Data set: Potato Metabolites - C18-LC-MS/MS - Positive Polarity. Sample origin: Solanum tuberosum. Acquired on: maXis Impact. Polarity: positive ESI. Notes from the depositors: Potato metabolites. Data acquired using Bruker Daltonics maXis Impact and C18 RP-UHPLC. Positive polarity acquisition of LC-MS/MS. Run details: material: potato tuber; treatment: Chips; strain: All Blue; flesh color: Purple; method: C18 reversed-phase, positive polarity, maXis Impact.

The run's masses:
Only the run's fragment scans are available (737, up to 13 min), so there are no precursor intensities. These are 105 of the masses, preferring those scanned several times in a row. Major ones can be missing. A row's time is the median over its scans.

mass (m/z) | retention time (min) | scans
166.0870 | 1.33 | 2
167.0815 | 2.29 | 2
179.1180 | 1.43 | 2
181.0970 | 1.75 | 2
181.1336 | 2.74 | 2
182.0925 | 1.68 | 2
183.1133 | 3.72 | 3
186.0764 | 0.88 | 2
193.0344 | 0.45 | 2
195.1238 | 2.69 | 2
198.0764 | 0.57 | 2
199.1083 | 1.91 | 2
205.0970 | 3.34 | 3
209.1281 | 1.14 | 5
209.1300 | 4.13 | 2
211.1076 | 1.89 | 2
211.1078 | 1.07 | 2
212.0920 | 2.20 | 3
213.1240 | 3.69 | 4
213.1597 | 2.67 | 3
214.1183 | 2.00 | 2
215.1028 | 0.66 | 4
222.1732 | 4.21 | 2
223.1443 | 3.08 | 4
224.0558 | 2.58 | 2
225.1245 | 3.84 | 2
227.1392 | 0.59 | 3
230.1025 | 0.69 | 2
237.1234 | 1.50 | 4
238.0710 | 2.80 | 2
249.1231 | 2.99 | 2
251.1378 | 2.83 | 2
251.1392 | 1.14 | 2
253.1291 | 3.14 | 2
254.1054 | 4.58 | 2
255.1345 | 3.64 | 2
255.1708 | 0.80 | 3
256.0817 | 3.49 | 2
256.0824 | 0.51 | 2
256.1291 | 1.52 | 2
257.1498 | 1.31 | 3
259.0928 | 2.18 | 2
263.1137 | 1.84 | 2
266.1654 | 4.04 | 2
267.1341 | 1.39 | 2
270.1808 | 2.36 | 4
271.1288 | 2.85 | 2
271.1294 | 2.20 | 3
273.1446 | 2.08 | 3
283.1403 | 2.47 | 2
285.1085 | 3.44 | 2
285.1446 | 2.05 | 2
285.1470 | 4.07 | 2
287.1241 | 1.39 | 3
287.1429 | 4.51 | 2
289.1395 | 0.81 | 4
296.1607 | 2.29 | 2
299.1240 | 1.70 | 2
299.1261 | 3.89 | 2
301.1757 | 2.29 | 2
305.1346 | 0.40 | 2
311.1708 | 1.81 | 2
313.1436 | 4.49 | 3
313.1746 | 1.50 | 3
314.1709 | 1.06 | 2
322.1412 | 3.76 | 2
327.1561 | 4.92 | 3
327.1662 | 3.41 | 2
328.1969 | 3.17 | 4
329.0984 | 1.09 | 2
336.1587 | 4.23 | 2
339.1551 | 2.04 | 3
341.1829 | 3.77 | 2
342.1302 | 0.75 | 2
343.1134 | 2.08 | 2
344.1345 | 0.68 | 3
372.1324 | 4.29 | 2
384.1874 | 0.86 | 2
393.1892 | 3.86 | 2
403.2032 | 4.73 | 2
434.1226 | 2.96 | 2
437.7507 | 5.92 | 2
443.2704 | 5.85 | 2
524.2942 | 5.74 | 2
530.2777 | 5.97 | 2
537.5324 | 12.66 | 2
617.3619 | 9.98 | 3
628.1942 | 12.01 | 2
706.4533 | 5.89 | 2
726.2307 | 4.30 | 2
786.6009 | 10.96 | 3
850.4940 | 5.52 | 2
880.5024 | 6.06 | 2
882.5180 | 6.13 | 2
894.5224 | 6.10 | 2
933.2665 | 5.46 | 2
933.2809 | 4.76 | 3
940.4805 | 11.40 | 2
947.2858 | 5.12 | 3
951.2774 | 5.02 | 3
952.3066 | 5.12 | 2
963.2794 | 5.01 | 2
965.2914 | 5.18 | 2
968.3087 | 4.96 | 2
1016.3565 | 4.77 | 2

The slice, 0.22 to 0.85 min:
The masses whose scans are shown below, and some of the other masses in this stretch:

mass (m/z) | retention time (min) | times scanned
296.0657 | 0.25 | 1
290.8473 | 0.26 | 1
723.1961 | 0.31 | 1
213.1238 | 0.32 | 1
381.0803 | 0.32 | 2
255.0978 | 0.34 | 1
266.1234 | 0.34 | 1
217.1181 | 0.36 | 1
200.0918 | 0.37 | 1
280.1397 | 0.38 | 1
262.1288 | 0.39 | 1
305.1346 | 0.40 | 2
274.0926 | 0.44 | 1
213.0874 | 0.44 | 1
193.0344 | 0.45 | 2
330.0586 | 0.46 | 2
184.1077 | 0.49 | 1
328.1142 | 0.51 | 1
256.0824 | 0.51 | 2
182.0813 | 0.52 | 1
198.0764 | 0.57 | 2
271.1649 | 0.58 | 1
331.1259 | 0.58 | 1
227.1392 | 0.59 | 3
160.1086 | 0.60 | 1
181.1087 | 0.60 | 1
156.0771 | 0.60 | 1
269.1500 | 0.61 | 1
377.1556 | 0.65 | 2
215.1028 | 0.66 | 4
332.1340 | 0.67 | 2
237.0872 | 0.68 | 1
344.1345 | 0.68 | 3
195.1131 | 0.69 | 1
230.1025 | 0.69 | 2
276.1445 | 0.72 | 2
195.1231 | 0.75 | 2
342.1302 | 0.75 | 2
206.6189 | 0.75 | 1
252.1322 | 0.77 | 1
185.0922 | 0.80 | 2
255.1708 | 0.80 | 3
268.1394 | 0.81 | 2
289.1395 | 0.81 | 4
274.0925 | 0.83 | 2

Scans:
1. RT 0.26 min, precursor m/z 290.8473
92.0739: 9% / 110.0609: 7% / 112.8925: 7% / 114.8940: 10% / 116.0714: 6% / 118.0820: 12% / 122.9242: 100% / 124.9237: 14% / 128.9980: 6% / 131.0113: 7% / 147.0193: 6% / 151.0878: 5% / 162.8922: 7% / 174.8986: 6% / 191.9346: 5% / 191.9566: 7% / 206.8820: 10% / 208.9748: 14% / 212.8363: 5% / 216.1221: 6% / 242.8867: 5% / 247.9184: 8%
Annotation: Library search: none. Formula: undetermined.

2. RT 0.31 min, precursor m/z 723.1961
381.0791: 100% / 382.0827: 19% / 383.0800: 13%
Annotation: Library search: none. Tentative formulas, best first: C27H40NaO21+ 0.35.

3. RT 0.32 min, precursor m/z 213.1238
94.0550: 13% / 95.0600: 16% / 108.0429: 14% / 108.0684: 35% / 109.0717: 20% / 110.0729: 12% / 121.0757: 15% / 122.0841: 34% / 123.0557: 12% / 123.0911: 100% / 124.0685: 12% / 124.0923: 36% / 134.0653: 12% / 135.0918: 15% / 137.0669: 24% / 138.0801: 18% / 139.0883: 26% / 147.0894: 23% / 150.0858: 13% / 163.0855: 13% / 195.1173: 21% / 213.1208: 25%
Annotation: Ion formula probably C10H17N2O3+. Estimated probability 0.86.
Annotated peaks: 95.0600: C5H7N2+ | 108.0684: C6H8N2+• | 121.0757: C7H9N2+ loss of C3H8O3 | 122.0841: C7H10N2+• | 123.0557: C6H7N2O+ loss of C4H10O2 | 123.0911: C7H11N2+ loss of C3H6O3 | 135.0918: C8H11N2+ loss of C2H6O3 | 163.0855: C9H11N2O+ | 213.1208: precursor

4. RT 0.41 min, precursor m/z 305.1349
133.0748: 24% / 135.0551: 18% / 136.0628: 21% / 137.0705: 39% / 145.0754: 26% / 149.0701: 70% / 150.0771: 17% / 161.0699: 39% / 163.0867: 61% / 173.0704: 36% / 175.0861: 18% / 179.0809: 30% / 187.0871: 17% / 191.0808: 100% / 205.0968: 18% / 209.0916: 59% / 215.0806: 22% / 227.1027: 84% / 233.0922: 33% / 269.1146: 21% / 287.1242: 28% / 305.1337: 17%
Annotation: Tentative: Deoxyfructosazine (C12H20N2O7, [M+H]+), OCC(O)C(O)Cc1cnc(C(O)C(O)C(O)CO)cn1, or a close isomer. Belongs to Organoheterocyclic compounds > Diazines.
Annotated peaks: 133.0748: C8H9N2+ | 135.0551: C7H7N2O+ | 136.0628: C7H8N2O+• | 137.0705: C7H9N2O+ | 145.0754: C9H9N2+ | 149.0701: C8H9N2O+ | 150.0771: C5H12NO4+ | 161.0699: C9H9N2O+ | 163.0867: C9H11N2O+ | 173.0704: C10H9N2O+ | 175.0861: C10H11N2O+ | 179.0809: C9H11N2O2+ | 187.0871: C11H11N2O+ | 191.0808: C10H11N2O2+ | 209.0916: C10H13N2O3+ | 227.1027: C10H15N2O4+ loss of C2H6O3 | 233.0922: C12H13N2O3+ | 269.1146: C12H17N2O5+ loss of 2 H2O | 287.1242: C12H19N2O6+ loss of H2O | 305.1337: precursor

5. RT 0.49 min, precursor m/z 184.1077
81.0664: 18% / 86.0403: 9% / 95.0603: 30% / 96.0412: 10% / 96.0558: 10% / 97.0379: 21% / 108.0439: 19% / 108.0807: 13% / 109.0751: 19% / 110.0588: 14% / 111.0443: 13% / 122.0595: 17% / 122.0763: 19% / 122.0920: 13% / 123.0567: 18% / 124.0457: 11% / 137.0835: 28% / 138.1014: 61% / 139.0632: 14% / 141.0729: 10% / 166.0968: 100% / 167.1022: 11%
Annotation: Ion C8H14N3O2+, likely [M+H]+ of C8H13N3O2; structure open. Estimated probability 0.84.
Annotated peaks: 95.0603: C5H7N2+ loss of C3H7NO2 | 96.0558: C4H6N3+ loss of C4H8O2 | 108.0439: C6H6NO+ loss of C2H8N2O | 108.0807: C7H10N+ loss of CH4N2O2 | 109.0751: C6H9N2+ loss of C2H5NO2 | 110.0588: C6H8NO+ loss of C2H6N2O | 111.0443: C6H7O2+ loss of C2H7N3 | 122.0595: C7H8NO+ loss of CH6N2O | 138.1014: C7H12N3+ loss of CH2O2 | 139.0632: C7H9NO2+• | 166.0968: C8H12N3O+ loss of H2O

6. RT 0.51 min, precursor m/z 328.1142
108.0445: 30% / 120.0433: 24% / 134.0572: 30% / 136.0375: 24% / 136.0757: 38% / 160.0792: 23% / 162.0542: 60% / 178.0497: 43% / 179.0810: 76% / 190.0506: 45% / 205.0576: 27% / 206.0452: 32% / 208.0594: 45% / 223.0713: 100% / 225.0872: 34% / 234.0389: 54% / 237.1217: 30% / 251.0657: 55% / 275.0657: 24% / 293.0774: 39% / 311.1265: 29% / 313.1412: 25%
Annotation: Ion C13H18N3O7+, likely [M+H]+ of C13H17N3O7; structure open. Estimated probability 0.88.
Annotated peaks: 108.0445: C6H6NO+ | 120.0433: C7H6NO+ | 136.0757: C8H10NO+ | 162.0542: C9H8NO2+ | 178.0497: C9H8NO3+ | 179.0810: C9H11N2O2+ | 190.0506: C10H8NO3+ | 206.0452: C10H8NO4+ | 208.0594: C10H10NO4+ | 223.0713: C10H11N2O4+ | 225.0872: C10H13N2O4+ | 234.0389: C11H8NO5+ | 237.1217: C12H17N2O3+ loss of CHNO4 | 251.0657: C11H11N2O5+ loss of C2H7NO2 | 275.0657: C13H11N2O5+ loss of 2 H2O + NH3 | 293.0774: C13H13N2O6+ loss of H2O + NH3

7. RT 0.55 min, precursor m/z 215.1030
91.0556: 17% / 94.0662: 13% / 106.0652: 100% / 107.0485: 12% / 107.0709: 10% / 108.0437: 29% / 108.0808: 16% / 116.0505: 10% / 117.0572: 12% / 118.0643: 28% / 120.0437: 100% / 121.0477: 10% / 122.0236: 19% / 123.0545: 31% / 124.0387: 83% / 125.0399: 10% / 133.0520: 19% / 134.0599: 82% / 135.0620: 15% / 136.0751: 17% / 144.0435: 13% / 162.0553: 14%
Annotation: Ion C9H15N2O4+, likely [M+H]+ of C9H14N2O4; structure open. Estimated probability 0.99.
Annotated peaks: 94.0662: C6H8N+ | 106.0652: C7H8N+ | 107.0485: C7H7O+ | 108.0437: C6H6NO+ | 108.0808: C7H10N+ | 116.0505: C8H6N+ | 117.0572: C8H7N+• | 118.0643: C8H8N+ | 120.0437: C7H6NO+ | 122.0236: C6H4NO2+ | 123.0545: C6H7N2O+ loss of C3H8O3 | 124.0387: C6H6NO2+ loss of C3H9NO2 | 133.0520: C8H7NO+• | 134.0599: C8H8NO+ | 136.0751: C8H10NO+ loss of CH5NO3 | 144.0435: C9H6NO+ | 162.0553: C9H8NO2+ loss of 2 H2O + NH3

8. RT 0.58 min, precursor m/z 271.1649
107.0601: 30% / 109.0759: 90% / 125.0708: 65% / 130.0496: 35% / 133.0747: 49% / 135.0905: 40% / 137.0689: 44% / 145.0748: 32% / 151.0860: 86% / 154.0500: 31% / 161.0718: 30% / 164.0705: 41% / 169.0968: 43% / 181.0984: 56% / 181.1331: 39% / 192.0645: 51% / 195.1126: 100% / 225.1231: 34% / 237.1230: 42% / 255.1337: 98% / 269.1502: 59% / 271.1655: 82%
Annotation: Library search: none. Tentative formulas, best first: C13H23N2O4+ 0.40. Mass differences fit C2H6O to 225.1231. Small ions: 130.0496 C5H8NO3+, 109.0759 C6H9N2+, 107.0601 C6H7N2+.

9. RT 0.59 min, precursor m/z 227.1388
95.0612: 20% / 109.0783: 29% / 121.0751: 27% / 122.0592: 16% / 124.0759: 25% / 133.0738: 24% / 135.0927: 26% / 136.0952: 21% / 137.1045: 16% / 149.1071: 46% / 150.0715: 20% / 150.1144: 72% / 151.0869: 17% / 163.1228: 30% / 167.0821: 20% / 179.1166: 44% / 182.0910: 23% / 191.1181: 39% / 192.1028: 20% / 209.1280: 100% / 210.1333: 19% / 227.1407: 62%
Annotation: Ion C11H19N2O3+, likely [M+H]+ of C11H18N2O3; structure open. Estimated probability 0.79.
Annotated peaks: 95.0612: C5H7N2+ | 121.0751: C7H9N2+ | 122.0592: C7H8NO+ | 124.0759: C7H10NO+ | 135.0927: C8H11N2+ loss of C3H8O3 | 149.1071: C9H13N2+ loss of C2H6O3 | 150.1144: C9H14N2+• | 151.0869: C8H11N2O+ loss of C3H8O2 | 163.1228: C10H15N2+ loss of CH2O2 + H2O | 167.0821: C8H11N2O2+ loss of C3H8O | 179.1166: C10H15N2O+ loss of CH4O2 | 191.1181: C11H15N2O+ loss of 2 H2O | 192.1028: C11H14NO2+ loss of H2O + NH3 | 209.1280: C11H17N2O2+ loss of H2O | 227.1407: precursor

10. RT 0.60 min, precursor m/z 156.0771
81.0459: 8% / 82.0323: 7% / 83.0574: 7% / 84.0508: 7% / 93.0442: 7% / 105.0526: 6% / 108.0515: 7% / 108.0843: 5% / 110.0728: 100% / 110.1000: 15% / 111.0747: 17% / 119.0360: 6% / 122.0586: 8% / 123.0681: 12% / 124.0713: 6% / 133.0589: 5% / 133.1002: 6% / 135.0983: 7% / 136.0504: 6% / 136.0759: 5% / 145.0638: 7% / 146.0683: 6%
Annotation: Ion C6H10N3O2+, likely [M+H]+ of C6H9N3O2; structure open.

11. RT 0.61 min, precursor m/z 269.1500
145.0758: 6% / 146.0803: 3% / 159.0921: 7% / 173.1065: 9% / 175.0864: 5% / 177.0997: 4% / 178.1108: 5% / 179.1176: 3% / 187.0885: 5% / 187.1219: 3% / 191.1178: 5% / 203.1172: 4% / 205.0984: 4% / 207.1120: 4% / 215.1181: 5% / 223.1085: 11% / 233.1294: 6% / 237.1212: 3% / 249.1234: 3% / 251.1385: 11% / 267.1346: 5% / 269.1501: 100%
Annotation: Ion C13H21N2O4+, likely [M+H]+ of C13H20N2O4; structure open. Estimated probability 0.87.
Annotated peaks: 145.0758: C9H9N2+ | 159.0921: C10H11N2+ | 173.1065: C11H13N2+ | 175.0864: C10H11N2O+ | 178.1108: C10H14N2O+• | 179.1176: C10H15N2O+ loss of C3H6O3 | 187.1219: C12H15N2+ | 191.1178: C11H15N2O+ loss of C2H6O3 | 203.1172: C12H15N2O+ | 205.0984: C11H13N2O2+ | 207.1120: C11H15N2O2+ loss of C2H6O2 | 215.1181: C13H15N2O+ loss of 3 H2O | 223.1085: C11H15N2O3+ loss of C2H6O | 233.1294: C13H17N2O2+ loss of 2 H2O | 251.1385: C13H19N2O3+ loss of H2O | 269.1501: precursor

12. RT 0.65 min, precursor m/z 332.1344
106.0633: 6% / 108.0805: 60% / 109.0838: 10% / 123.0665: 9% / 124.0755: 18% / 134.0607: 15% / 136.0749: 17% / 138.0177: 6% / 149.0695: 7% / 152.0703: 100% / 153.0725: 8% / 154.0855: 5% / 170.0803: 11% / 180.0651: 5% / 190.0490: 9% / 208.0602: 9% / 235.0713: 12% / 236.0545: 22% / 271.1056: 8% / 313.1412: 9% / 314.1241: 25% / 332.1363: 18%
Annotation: Ion C14H22NO8+, likely [M+H]+ of C14H21NO8; structure open. Estimated probability 0.99.
Candidates for C14H21NO8 [M+H]+, with the chance of each: Cc1ncc(COCC2OC(O)C(O)C(O)C2O)c(CO)c1O (0.07) | Pyridoxine + O-Hex, Cc1ncc(COC2OC(CO)C(O)C(O)C2O)c(CO)c1O (0.04) | something else (0.89)
Annotated peaks: 108.0805: C7H10N+ | 124.0755: C7H10NO+ | 134.0607: C8H8NO+ | 136.0749: C8H10NO+ | 138.0177: C6H4NO3+ | 152.0703: C8H10NO2+ | 154.0855: C8H12NO2+ | 170.0803: C8H12NO3+ | 180.0651: C9H10NO3+ | 236.0545: C11H10NO5+ | 314.1241: C14H20NO7+ loss of H2O | 332.1363: precursor

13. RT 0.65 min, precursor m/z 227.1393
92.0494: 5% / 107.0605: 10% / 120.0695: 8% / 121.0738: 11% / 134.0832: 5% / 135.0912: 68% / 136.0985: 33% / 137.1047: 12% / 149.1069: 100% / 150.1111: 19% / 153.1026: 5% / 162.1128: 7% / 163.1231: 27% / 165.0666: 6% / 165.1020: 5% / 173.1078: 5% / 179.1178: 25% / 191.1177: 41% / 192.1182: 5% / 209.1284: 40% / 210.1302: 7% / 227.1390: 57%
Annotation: Ion C11H19N2O3+, likely [M+H]+ of C11H18N2O3; structure open. Estimated probability 0.98.
Annotated peaks: 92.0494: C6H6N+ | 107.0605: C6H7N2+ | 135.0912: C8H11N2+ loss of C3H8O3 | 136.0985: C8H12N2+• | 149.1069: C9H13N2+ loss of C2H6O3 | 153.1026: C8H13N2O+ loss of C3H6O2 | 162.1128: C7H16NO3+ loss of C4H3N | 163.1231: C10H15N2+ loss of CH2O2 + H2O | 165.0666: C8H9N2O2+ | 165.1020: C9H13N2O+ loss of C2H6O2 | 173.1078: C11H13N2+ loss of 3 H2O | 179.1178: C10H15N2O+ loss of CH4O2 | 191.1177: C11H15N2O+ loss of 2 H2O | 209.1284: C11H17N2O2+ loss of H2O | 227.1390: precursor

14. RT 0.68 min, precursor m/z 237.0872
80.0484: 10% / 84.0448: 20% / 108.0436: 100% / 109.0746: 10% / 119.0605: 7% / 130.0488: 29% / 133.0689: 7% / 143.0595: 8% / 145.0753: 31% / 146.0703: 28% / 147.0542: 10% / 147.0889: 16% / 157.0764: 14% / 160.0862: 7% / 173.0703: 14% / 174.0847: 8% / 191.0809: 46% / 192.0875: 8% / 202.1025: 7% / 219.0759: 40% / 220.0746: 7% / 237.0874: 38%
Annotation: Composition C11H13N2O4+; not identified further. Estimated probability 0.98.
Annotated peaks: 80.0484: C5H6N+ | 84.0448: C4H6NO+ | 108.0436: C6H6NO+ | 119.0605: C7H7N2+ | 130.0488: C5H8NO3+ | 143.0595: C9H7N2+ loss of C2H6O4 | 145.0753: C9H9N2+ loss of C2H4O4 | 147.0542: C8H7N2O+ loss of C3H6O3 | 157.0764: C10H9N2+ loss of CH4O4 | 173.0703: C10H9N2O+ loss of CH2O2 + H2O | 191.0809: C10H11N2O2+ loss of CH2O2 | 219.0759: C11H11N2O3+ loss of H2O | 237.0874: precursor

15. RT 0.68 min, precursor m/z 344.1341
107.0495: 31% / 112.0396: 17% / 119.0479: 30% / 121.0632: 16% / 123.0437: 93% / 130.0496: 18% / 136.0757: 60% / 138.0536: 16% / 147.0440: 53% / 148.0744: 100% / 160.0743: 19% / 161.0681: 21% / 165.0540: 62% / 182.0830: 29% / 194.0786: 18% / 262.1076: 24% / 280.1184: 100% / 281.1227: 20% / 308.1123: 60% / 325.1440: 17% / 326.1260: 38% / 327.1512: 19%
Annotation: Composition C15H22NO8+; not identified further. Estimated probability 1.00. Likely class: Carboxylic acids and derivatives.
Annotated peaks: 107.0495: C7H7O+ | 112.0396: C5H6NO2+ | 119.0479: C8H7O+ | 123.0437: C7H7O2+ | 130.0496: C5H8NO3+ | 136.0757: C8H10NO+ | 138.0536: C7H8NO2+ | 147.0440: C9H7O2+ | 148.0744: C9H10NO+ | 160.0743: C10H10NO+ | 165.0540: C9H9O3+ | 262.1076: C14H16NO4+ | 280.1184: C14H18NO5+ loss of CH2O2 + H2O | 308.1123: C15H18NO6+ loss of 2 H2O

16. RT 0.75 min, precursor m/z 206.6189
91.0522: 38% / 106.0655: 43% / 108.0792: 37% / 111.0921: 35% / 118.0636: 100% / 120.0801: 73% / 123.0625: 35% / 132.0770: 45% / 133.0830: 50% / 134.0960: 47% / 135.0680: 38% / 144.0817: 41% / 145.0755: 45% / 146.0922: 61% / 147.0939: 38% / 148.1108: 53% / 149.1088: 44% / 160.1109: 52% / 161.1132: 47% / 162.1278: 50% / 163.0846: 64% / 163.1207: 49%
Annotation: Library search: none. Formula: undetermined.

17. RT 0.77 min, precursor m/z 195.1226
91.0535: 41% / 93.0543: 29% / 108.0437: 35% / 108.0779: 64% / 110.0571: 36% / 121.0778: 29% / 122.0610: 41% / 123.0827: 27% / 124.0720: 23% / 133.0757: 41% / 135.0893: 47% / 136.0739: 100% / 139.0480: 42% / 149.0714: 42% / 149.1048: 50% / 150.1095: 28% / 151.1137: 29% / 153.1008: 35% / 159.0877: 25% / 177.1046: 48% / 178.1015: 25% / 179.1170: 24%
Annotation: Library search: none. Formula: undetermined. Small ions: 133.0757 C8H9N2+, 93.0543 C3H9O3+.

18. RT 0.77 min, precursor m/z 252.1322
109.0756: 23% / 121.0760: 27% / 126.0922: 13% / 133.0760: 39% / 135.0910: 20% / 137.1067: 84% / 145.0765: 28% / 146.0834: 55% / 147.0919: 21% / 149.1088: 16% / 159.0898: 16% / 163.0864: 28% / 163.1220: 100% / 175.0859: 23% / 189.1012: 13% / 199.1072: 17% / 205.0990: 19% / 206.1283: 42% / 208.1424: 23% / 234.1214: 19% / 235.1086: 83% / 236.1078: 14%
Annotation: Ion C12H18N3O3+, likely [M+H]+ of C12H17N3O3; structure open. Estimated probability 0.80.
Annotated peaks: 109.0756: C6H9N2+ | 121.0760: C7H9N2+ | 126.0922: C7H12NO+ | 133.0760: C8H9N2+ | 135.0910: C8H11N2+ | 137.1067: C8H13N2+ | 145.0765: C9H9N2+ | 146.0834: C9H10N2+• | 147.0919: C9H11N2+ | 163.0864: C9H11N2O+ loss of C3H7NO2 | 163.1220: C10H15N2+ loss of C2H3NO3 | 175.0859: C10H11N2O+ loss of C2H7NO2 | 189.1012: C11H13N2O+ loss of CH5NO2 | 199.1072: C9H15N2O3+ loss of C3H3N | 206.1283: C11H16N3O+ loss of CH2O2 | 235.1086: C12H15N2O3+ loss of NH3

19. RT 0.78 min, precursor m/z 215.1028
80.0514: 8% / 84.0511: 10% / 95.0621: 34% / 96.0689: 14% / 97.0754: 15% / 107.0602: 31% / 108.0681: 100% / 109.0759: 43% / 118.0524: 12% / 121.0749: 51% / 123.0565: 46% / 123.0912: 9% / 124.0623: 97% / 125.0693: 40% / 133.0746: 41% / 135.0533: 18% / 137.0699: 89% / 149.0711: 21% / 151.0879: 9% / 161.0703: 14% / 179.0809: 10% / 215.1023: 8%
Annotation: Ion C9H15N2O4+, likely [M+H]+ of C9H14N2O4; structure open. Estimated probability 0.99. Likely class: Diazines.
Candidates for C9H14N2O4 [M+H]+, with the chance of each: 1-(6-methylpyrazin-2-yl)butane-1,2,3,4-tetrol, Cc1cncc(C(O)C(O)C(O)CO)n1 (0.21) | 1-(5-methylpyrazin-2-yl)butane-1,2,3,4-tetrol, Cc1cnc(C(O)C(O)C(O)CO)cn1 (0.11) | something else (0.68)
Annotated peaks: 97.0754: C5H9N2+ | 107.0602: C6H7N2+ | 108.0681: C6H8N2+• | 109.0759: C6H9N2+ | 118.0524: C7H6N2+• | 121.0749: C7H9N2+ loss of C2H6O4 | 123.0912: C7H11N2+ loss of C2H4O4 | 124.0623: C6H8N2O+• | 137.0699: C7H9N2O+ loss of C2H6O3 | 149.0711: C8H9N2O+ | 161.0703: C9H9N2O+ loss of 3 H2O | 179.0809: C9H11N2O2+ loss of 2 H2O | 215.1023: precursor

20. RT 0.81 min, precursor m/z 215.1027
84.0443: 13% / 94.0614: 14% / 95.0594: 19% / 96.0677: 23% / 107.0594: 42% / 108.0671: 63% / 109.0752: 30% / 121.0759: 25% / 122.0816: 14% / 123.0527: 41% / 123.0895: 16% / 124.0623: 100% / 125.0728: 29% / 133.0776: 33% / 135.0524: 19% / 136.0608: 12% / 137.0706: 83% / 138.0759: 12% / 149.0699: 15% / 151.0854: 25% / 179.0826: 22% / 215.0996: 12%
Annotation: Ion C9H15N2O4+, likely [M+H]+ of C9H14N2O4; structure open. Estimated probability 0.97. Likely class: Diazines.
Candidates for C9H14N2O4 [M+H]+, with the chance of each: 1-(6-methylpyrazin-2-yl)butane-1,2,3,4-tetrol, Cc1cncc(C(O)C(O)C(O)CO)n1 (0.20) | 1-(5-methylpyrazin-2-yl)butane-1,2,3,4-tetrol, Cc1cnc(C(O)C(O)C(O)CO)cn1 (0.11) | something else (0.69)
Annotated peaks: 84.0443: C4H6NO+ | 95.0594: C5H7N2+ | 107.0594: C6H7N2+ | 108.0671: C6H8N2+• | 109.0752: C6H9N2+ | 121.0759: C7H9N2+ loss of C2H6O4 | 122.0816: C4H12NO3+ loss of C5H3NO | 124.0623: C6H8N2O+• | 136.0608: C4H10NO4+ loss of C5H5N | 137.0706: C7H9N2O+ loss of C2H6O3 | 149.0699: C8H9N2O+ | 151.0854: C8H11N2O+ loss of CH2O2 + H2O | 179.0826: C9H11N2O2+ loss of 2 H2O

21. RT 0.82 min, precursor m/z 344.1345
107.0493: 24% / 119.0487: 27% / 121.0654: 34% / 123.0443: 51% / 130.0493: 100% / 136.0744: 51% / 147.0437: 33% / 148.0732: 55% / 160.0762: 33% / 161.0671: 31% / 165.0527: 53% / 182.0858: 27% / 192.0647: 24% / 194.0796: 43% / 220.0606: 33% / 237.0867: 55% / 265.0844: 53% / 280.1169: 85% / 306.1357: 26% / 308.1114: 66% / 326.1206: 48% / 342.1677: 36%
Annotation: Ion C15H22NO8+, likely [M+H]+ of C15H21NO8; structure open. Estimated probability 0.97. Likely class: Carboxylic acids and derivatives.
Annotated peaks: 107.0493: C7H7O+ | 119.0487: C8H7O+ | 121.0654: C8H9O+ | 123.0443: C7H7O2+ | 130.0493: C5H8NO3+ | 136.0744: C8H10NO+ | 147.0437: C9H7O2+ | 160.0762: C10H10NO+ | 192.0647: C10H10NO3+ | 194.0796: C10H12NO3+ | 280.1169: C14H18NO5+ loss of CH2O2 + H2O | 308.1114: C15H18NO6+ loss of 2 H2O

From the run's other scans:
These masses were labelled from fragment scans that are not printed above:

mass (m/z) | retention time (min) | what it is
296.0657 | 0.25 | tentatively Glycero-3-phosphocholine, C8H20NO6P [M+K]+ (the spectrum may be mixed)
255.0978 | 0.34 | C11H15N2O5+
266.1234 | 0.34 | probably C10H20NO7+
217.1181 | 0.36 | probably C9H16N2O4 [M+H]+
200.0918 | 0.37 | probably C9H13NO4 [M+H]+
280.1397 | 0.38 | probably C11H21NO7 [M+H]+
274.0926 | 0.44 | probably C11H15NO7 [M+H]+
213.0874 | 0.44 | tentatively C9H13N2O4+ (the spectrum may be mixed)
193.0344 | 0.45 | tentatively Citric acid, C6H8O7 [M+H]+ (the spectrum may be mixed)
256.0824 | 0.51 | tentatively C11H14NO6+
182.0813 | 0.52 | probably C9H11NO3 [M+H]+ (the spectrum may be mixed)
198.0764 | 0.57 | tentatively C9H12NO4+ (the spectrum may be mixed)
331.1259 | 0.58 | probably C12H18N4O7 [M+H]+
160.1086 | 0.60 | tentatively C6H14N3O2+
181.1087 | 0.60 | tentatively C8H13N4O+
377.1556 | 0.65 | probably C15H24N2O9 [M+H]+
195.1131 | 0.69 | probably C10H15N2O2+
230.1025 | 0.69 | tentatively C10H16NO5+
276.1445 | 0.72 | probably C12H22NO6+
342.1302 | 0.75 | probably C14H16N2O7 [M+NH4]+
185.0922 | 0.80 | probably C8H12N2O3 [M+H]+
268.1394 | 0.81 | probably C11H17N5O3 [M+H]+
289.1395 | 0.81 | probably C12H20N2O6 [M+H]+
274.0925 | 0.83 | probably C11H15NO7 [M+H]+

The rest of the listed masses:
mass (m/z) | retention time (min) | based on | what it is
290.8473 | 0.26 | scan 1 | unknown
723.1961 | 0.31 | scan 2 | unknown
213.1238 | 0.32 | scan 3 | tentatively C10H17N2O3+
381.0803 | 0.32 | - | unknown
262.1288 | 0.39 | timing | probably [M+H-H2O]+ of the molecule that gives 280.1397 (C11H21NO7)
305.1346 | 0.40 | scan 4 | tentatively Deoxyfructosazine or an isomer, C12H20N2O7 [M+H]+
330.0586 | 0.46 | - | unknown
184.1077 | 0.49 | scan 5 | probably C8H13N3O2 [M+H]+
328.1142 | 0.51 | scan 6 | probably C13H17N3O7 [M+H]+
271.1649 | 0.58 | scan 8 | unknown
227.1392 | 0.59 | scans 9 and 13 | probably C11H18N2O3 [M+H]+
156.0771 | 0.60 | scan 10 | probably C6H9N3O2 [M+H]+
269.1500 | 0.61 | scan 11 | probably C13H20N2O4 [M+H]+
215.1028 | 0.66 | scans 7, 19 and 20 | probably C9H14N2O4 [M+H]+
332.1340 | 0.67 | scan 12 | probably C14H21NO8 [M+H]+
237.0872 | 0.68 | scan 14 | C11H13N2O4+
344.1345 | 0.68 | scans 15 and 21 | probably C15H21NO8 [M+H]+
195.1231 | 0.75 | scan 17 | unknown
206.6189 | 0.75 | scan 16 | unknown
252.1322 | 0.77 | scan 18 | probably C12H17N3O3 [M+H]+
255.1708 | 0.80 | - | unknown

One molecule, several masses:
- At 0.38 min, 2 masses probably come from one molecule, C11H21NO7: 280.1397 [M+H]+ and 262.1288 [M+H-H2O]+.